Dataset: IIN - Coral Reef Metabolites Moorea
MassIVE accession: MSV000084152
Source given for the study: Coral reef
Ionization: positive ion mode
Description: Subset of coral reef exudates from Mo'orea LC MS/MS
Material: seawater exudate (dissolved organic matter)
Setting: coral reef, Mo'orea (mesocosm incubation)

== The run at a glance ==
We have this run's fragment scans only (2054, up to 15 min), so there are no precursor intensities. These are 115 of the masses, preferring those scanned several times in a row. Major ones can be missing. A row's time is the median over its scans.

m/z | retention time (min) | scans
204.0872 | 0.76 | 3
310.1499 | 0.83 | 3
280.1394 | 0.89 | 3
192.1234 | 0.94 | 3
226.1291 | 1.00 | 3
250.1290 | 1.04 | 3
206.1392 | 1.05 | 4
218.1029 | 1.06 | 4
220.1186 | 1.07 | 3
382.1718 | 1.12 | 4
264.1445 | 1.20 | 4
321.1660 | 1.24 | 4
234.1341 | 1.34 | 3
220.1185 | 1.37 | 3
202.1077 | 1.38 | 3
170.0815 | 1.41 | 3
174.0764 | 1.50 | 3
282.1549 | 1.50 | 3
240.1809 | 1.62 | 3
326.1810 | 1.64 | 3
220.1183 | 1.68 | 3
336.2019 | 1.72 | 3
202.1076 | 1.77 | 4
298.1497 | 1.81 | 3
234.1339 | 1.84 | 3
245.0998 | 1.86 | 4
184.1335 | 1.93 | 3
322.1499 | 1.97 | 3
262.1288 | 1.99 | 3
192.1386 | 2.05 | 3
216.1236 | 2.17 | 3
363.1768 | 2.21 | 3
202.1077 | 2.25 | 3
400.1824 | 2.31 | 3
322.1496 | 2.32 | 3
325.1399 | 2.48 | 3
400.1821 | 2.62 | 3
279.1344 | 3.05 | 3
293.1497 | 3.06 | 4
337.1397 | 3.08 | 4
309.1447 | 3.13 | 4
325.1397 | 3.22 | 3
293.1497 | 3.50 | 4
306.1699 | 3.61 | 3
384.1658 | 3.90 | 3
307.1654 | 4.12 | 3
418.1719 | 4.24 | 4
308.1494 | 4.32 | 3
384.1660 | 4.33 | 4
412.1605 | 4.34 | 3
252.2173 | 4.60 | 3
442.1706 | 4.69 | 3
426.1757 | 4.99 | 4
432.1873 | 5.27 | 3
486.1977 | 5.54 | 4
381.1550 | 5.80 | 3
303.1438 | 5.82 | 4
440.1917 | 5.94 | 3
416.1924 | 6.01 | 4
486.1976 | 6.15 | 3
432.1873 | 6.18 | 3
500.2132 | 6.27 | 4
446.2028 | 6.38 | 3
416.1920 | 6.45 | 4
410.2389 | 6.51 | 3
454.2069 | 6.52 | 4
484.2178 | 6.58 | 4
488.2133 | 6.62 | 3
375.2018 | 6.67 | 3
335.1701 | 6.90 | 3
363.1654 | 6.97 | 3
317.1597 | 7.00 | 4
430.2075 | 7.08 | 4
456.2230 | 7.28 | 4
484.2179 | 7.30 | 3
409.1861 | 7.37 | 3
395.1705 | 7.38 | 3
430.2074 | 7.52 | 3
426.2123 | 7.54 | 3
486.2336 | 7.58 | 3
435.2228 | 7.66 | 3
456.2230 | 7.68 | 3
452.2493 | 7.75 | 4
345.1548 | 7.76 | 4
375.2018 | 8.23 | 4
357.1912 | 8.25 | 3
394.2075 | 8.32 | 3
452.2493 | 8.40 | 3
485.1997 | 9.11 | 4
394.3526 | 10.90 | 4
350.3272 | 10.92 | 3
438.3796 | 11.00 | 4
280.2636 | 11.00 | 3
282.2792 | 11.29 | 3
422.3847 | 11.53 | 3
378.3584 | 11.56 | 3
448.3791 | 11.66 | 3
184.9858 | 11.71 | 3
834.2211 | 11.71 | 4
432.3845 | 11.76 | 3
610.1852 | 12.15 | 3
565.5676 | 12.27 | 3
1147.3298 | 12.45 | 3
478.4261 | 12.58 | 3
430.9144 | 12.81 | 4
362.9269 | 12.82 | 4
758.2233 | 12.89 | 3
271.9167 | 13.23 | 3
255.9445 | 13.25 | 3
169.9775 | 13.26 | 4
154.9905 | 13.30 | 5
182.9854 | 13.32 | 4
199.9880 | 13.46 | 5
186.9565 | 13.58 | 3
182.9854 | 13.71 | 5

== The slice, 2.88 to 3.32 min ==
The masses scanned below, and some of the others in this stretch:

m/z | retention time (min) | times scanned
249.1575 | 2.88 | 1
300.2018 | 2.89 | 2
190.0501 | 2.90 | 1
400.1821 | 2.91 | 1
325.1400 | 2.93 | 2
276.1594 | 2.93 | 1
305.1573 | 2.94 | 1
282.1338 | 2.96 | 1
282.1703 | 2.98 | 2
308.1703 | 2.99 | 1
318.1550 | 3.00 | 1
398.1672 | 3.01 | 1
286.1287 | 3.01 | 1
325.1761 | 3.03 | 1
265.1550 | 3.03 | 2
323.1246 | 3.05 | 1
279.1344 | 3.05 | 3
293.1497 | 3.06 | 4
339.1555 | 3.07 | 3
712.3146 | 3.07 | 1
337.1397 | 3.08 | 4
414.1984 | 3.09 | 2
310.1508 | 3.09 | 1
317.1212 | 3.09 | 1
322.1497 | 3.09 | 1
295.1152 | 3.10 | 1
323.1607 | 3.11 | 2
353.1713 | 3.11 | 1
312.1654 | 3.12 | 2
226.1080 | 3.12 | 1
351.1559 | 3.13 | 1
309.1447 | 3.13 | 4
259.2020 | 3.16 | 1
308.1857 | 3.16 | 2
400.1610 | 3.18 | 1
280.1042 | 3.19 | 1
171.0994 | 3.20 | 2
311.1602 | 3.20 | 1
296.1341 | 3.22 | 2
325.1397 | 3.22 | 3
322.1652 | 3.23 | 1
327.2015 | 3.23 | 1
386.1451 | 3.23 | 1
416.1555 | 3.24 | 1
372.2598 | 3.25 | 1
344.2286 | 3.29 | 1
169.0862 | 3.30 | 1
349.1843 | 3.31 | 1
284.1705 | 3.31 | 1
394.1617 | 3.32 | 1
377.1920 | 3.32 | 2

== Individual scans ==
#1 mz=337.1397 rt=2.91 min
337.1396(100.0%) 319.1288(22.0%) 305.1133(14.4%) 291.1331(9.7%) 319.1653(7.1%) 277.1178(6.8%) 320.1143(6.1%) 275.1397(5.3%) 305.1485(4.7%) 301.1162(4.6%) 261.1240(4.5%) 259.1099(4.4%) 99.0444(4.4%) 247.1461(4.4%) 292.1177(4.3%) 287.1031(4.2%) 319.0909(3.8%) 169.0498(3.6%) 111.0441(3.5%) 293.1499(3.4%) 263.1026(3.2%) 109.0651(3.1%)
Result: C16H21N2O6+; most likely C16H20N2O6 as [M+H]+. No structure assigned. (p = 0.74)

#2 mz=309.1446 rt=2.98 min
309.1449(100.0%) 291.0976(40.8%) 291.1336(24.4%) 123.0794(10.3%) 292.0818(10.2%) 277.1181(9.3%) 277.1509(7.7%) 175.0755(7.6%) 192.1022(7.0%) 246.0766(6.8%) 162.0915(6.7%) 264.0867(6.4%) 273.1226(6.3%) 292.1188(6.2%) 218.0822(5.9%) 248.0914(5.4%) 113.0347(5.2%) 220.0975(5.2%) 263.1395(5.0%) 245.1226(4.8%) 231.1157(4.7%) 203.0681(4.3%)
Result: Fragment formulas: 291.1336 C15H19N2O4+, 277.1181 C14H17N2O4+, 246.0766 C13H12NO4+, 192.1022 C11H14NO2+, 175.0755 C11H11O2+, 162.0915 C10H12NO+. Ion formula C15H21N2O5+; adduct and structure open. (p = 0.99)

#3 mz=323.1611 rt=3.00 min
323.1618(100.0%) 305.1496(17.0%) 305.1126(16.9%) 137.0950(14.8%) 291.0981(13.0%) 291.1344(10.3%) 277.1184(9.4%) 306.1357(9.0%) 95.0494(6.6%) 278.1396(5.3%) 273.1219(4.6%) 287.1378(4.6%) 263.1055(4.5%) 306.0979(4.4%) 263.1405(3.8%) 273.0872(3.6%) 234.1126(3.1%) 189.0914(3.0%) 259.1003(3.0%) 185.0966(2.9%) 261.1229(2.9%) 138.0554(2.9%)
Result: Best ion formula, uncertain: C16H23N2O5+. This scan alone may not settle the call. (p = 0.77)

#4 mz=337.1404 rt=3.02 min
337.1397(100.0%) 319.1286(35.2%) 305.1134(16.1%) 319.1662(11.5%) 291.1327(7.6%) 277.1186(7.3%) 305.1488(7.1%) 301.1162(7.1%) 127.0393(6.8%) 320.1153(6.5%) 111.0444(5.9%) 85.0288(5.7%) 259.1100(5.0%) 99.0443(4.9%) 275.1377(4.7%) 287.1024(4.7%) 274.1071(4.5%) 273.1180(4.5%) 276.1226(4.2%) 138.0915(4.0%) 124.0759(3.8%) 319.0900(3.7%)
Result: Assigned product ions: 319.1286 C16H19N2O5+, 305.1134 C15H17N2O5+. C16H21N2O6+; most likely C16H20N2O6 as [M+H]+. No structure assigned. (p = 0.73)

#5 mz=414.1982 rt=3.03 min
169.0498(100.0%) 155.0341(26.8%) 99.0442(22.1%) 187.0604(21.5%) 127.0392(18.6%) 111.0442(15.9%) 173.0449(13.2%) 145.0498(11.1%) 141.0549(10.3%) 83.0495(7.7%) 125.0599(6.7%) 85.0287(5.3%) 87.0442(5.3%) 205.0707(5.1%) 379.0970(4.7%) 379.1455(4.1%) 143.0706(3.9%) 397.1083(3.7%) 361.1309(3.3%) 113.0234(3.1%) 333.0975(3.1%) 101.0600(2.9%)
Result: C16H32NO11+; most likely C16H28O11 as [M+NH4]+. No structure assigned. (p = 0.95) Likely class: Organooxygen compounds.

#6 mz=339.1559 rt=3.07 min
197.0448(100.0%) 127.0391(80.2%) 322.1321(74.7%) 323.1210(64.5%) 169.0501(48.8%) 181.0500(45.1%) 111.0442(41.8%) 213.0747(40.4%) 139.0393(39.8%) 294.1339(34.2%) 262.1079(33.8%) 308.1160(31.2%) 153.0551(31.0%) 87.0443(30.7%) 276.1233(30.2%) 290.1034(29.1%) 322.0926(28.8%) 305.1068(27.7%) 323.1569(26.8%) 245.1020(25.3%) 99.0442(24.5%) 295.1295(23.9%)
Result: Best ion formula, uncertain: C16H23N2O6+. This scan alone may not settle the call. (p = 0.76)

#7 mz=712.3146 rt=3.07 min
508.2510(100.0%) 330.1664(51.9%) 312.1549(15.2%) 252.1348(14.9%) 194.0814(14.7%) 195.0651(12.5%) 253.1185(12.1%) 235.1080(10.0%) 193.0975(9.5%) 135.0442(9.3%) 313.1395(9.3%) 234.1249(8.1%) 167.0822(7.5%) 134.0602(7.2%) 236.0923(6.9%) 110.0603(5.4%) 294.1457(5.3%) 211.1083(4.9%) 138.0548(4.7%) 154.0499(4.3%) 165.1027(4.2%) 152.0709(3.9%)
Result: Tentative formulas, best first: C29H50N3O17+ 0.24. Low-mass fragments fit 167.0822 C8H11N2O2+, 110.0603 C6H8NO+.

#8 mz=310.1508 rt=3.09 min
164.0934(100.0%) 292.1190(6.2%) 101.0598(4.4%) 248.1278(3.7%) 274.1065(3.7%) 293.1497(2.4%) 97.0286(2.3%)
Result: Fragments: 164.0934 C7H10N5+, 101.0598 C5H9O2+. Ion formula C13H20N5O4+; adduct and structure open. (p = 0.99)

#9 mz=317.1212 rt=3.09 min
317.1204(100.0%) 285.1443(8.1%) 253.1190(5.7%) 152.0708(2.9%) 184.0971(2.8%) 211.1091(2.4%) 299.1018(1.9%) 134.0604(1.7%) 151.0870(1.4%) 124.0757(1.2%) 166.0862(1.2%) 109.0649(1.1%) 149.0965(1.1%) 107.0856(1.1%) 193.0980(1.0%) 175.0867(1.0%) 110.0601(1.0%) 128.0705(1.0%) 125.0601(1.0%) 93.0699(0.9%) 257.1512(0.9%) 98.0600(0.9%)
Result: Best ion formula, uncertain: C12H22NaO8+. This ion alone may not settle the call.

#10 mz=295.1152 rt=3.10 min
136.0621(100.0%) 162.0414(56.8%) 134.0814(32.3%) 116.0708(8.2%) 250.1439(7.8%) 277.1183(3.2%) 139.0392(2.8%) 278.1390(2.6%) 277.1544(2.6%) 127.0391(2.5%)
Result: C11H15N6O4+; most likely C11H14N6O4 as [M+H]+. No structure assigned. (p = 0.98).
Candidates for C11H14N6O4 [M+H]+, with the chance of each:
- COC(=O)C(NC(=O)Nc1ncnc2nc[nH]c12)C(C)O (in silico) (0.21)
- something else (0.79)

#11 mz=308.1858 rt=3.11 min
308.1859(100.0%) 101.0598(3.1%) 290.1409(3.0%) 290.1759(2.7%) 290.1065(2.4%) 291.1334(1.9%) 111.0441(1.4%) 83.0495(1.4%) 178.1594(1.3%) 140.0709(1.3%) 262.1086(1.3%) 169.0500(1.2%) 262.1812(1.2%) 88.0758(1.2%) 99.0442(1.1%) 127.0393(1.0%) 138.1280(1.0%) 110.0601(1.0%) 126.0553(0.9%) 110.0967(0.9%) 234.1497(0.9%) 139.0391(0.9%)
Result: Assigned ions: 290.1759 C17H24NO3+, 111.0441 C6H7O2+, 101.0598 C5H9O2+, 83.0495 C5H7O+. C17H26NO4+; most likely C17H25NO4 as [M+H]+. No structure assigned. (p = 0.71).
Candidates for C17H25NO4 [M+H]+, with the chance of each:
- CC1CC(C2CCC3C4C(CCCN23)OC(=O)C4C)OC1=O (0.19)
- CCC1C2OC(=O)C(C)C2C23CCN4CCCCC1(O2)C43O (0.15)
- something else (0.66)

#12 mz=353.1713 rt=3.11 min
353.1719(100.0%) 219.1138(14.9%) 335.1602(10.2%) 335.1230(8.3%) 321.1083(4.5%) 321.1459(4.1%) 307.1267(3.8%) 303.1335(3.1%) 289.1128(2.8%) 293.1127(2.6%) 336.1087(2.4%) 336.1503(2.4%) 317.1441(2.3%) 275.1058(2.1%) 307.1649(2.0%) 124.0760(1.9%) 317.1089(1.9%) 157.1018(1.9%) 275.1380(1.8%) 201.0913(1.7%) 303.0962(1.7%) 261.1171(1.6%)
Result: Neutral losses: H2O to 335.1602, CH4O to 321.1459, CH2O2 to 307.1649. Low-mass fragments fit 157.1018 C12H13+, 124.0760 C7H10NO+.

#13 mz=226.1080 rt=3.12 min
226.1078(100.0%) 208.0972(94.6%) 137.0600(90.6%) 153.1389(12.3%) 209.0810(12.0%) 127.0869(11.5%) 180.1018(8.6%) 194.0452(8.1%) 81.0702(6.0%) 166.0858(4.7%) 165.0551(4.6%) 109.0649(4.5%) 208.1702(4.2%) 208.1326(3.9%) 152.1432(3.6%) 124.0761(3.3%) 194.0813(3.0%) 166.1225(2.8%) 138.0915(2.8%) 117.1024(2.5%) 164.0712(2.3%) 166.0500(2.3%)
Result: Assigned product ions: 209.0810 C11H13O4+, 208.0972 C11H14NO3+, 180.1018 C10H14NO2+, 166.0858 C9H12NO2+, 137.0600 C8H9O2+, 81.0702 C6H9+. C11H16NO4+; most likely C11H15NO4 as [M+H]+. No structure assigned. (p = 0.89)

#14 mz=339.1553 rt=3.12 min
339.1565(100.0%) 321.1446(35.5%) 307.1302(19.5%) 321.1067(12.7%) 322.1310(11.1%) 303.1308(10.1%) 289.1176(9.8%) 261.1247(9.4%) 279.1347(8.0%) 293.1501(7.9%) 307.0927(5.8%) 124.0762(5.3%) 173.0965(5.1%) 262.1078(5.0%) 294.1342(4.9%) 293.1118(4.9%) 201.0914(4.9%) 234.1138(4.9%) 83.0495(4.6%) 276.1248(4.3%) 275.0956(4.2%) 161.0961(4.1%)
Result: Ion formula C16H23N2O6+; adduct and structure open. (p = 0.94).
Candidates for C16H22N2O6 [M+H]+, with the chance of each:
- Pyriferine b, C=C1CCC(OC)C(=O)C1=C(O)C1(C)NC(=O)CCC(N)C(=O)O1 (0.11)
- something else (0.89)

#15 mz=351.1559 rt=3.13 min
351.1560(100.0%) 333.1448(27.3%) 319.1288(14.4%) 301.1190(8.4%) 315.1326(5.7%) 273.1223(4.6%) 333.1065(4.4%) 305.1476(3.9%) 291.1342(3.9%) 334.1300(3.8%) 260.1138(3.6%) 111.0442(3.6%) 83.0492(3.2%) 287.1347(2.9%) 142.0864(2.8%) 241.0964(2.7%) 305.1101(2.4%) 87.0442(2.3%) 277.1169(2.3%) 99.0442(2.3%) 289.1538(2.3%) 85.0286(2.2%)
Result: Best ion formula, uncertain: C17H23N2O6+. (p = 0.85)

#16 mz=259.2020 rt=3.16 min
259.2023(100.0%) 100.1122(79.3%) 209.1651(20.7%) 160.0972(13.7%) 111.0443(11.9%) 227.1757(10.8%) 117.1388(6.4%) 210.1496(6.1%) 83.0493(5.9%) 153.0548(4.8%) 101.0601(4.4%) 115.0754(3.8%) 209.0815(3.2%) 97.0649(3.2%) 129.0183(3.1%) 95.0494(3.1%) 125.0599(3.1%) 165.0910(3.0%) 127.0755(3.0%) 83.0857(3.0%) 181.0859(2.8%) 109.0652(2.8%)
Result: C13H27N2O3+; most likely C13H26N2O3 as [M+H]+. No structure assigned. (p = 0.94). Likely class: Fatty Acyls.
Candidates for C13H26N2O3 [M+H]+, with the chance of each:
- methyl 6-(6-aminohexylamino)-6-oxohexanoate, COC(=O)CCCCC(=O)NCCCCCCN (0.45)
- 7-(6-aminohexylamino)-7-oxoheptanoic acid, NCCCCCCNC(=O)CCCCCC(=O)O (0.18)
- something else (0.37)

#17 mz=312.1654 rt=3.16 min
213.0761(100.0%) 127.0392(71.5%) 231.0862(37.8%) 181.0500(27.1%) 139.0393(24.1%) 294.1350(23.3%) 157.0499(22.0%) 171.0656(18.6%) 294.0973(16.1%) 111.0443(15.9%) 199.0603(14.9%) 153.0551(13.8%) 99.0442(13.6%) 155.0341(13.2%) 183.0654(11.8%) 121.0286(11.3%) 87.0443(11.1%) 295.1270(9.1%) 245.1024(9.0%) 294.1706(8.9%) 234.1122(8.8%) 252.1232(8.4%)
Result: C12H26NO8+; most likely C12H22O8 as [M+NH4]+. No structure assigned. (p = 0.89)

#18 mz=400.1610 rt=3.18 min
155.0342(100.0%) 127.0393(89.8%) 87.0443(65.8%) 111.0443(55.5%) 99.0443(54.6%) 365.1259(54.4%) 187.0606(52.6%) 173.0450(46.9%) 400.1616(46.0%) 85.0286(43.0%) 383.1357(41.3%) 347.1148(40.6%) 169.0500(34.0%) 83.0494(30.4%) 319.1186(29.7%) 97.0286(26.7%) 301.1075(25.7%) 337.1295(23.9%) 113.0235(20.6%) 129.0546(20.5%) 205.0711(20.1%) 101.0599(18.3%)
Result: C18H26NO9+; most likely C18H22O9 as [M+NH4]+. No structure assigned. (p = 0.96)

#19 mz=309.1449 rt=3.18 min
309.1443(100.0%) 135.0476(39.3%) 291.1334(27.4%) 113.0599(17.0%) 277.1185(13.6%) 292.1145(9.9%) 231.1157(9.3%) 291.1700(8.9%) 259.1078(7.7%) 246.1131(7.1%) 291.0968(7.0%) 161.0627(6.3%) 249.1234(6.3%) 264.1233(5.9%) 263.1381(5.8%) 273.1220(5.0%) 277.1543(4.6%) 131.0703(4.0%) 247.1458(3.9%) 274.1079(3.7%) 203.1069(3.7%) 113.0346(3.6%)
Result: Ion formula C15H21N2O5+; adduct and structure open. This scan alone may not settle the call.

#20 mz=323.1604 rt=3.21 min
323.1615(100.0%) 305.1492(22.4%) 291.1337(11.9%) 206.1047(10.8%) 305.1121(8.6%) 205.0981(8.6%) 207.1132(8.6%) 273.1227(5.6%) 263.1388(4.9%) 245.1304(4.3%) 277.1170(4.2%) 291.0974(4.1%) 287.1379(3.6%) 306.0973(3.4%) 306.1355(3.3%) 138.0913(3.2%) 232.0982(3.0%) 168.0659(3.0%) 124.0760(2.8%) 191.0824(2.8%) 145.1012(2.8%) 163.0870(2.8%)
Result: Best ion formula, uncertain: C16H23N2O5+. (p = 0.88)

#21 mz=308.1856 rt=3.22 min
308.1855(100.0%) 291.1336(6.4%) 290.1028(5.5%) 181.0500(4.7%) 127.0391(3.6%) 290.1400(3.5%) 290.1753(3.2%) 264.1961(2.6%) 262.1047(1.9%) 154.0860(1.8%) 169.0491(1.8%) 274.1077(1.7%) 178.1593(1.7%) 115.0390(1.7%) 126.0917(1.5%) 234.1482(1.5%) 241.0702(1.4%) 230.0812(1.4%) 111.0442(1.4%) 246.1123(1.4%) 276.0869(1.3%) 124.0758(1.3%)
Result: Peaks explained: 290.1753 C17H24NO3+, 264.1961 C16H26NO2+, 181.0500 C9H9O4+, 127.0391 C6H7O3+. Best ion formula, uncertain: C17H26NO4+. (p = 0.59)

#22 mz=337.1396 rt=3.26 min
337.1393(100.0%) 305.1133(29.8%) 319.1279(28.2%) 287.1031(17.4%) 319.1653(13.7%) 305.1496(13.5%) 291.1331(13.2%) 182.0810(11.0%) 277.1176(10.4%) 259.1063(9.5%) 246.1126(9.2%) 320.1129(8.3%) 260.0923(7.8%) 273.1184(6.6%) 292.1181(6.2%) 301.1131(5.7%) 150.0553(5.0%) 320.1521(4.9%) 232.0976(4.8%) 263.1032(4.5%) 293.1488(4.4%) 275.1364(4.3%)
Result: Ion formula C16H21N2O6+; adduct and structure open. (p = 0.95)

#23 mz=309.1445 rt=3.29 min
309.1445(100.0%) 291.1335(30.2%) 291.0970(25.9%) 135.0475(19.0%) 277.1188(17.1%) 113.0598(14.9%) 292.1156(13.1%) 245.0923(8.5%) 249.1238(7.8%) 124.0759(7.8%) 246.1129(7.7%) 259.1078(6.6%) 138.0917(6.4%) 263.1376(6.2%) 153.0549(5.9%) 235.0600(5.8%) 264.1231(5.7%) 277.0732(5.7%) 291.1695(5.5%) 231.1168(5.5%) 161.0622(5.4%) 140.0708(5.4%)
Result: Fragments: 291.1335 C15H19N2O4+, 277.1188 C14H17N2O4+, 113.0598 C6H9O2+. C15H21N2O5+; most likely C15H20N2O5 as [M+H]+. No structure assigned. (p = 0.73)

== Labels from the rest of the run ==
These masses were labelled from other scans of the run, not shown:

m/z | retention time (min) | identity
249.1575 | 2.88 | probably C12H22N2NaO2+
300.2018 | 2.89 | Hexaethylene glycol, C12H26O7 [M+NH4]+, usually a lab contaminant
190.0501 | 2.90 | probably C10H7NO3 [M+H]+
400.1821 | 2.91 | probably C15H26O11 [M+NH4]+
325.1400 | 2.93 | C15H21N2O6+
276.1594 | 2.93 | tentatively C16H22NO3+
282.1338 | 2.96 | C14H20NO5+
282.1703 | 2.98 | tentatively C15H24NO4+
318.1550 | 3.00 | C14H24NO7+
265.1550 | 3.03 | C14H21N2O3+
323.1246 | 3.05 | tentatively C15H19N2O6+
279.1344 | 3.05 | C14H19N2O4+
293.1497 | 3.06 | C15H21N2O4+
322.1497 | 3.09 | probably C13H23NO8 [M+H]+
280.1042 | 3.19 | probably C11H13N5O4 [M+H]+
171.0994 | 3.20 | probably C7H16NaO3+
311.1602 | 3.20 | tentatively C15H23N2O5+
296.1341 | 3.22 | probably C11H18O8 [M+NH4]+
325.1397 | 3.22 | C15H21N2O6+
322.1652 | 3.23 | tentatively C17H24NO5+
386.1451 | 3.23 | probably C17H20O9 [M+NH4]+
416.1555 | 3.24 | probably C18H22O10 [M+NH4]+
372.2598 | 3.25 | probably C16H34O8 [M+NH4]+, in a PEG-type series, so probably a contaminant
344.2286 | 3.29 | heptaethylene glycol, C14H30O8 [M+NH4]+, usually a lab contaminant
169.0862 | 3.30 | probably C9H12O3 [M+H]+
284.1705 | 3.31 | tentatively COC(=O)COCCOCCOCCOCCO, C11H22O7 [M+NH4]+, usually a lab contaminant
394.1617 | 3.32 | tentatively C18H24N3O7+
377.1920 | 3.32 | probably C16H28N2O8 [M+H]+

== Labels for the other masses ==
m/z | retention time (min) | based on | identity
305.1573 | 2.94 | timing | probably [M+Na]+ of the molecule that gives 300.2018 (Hexaethylene glycol), usually a lab contaminant
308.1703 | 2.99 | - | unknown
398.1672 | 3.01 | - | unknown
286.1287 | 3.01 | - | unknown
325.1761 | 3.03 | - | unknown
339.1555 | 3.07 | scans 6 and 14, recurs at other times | tentatively C16H23N2O6+ (perhaps background, or a peak's tail)
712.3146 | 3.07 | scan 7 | unknown
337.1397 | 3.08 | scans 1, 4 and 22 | probably C16H20N2O6 [M+H]+
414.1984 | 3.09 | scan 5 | probably C16H28O11 [M+NH4]+
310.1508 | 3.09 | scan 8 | C13H20N5O4+
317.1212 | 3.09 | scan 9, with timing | probably [M+Na]+ of the molecule that gives 312.1654 (C12H22O8)
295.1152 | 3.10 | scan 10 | probably C11H14N6O4 [M+H]+
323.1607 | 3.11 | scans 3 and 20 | tentatively C16H23N2O5+
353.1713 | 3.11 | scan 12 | unknown
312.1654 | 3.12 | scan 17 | probably C12H22O8 [M+NH4]+
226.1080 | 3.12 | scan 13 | probably C11H15NO4 [M+H]+
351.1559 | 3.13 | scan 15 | tentatively C17H23N2O6+
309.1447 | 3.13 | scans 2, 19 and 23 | probably C15H20N2O5 [M+H]+
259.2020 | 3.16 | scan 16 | probably C13H26N2O3 [M+H]+
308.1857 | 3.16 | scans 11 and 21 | probably C17H25NO4 [M+H]+
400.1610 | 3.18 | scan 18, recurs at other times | probably C18H22O9 [M+NH4]+ (perhaps background, or a peak's tail)
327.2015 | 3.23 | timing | probably [M+H]+ of the molecule that gives 344.2286 (heptaethylene glycol), usually a lab contaminant
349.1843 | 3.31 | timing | probably [M+Na]+ of the molecule that gives 344.2286 (heptaethylene glycol), usually a lab contaminant

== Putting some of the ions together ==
- At 2.89 min, 2 masses probably come from one molecule, Hexaethylene glycol (C12H26O7), usually a lab contaminant: 300.2018 [M+NH4]+ and 305.1573 [M+Na]+.
- At 3.12 min, 2 masses probably come from one molecule, C12H22O8: 312.1654 [M+NH4]+ and 317.1212 [M+Na]+.
- At 3.29 min, 3 masses probably come from one molecule, heptaethylene glycol (C14H30O8), usually a lab contaminant: 344.2286 [M+NH4]+, 327.2015 [M+H]+ and 349.1843 [M+Na]+.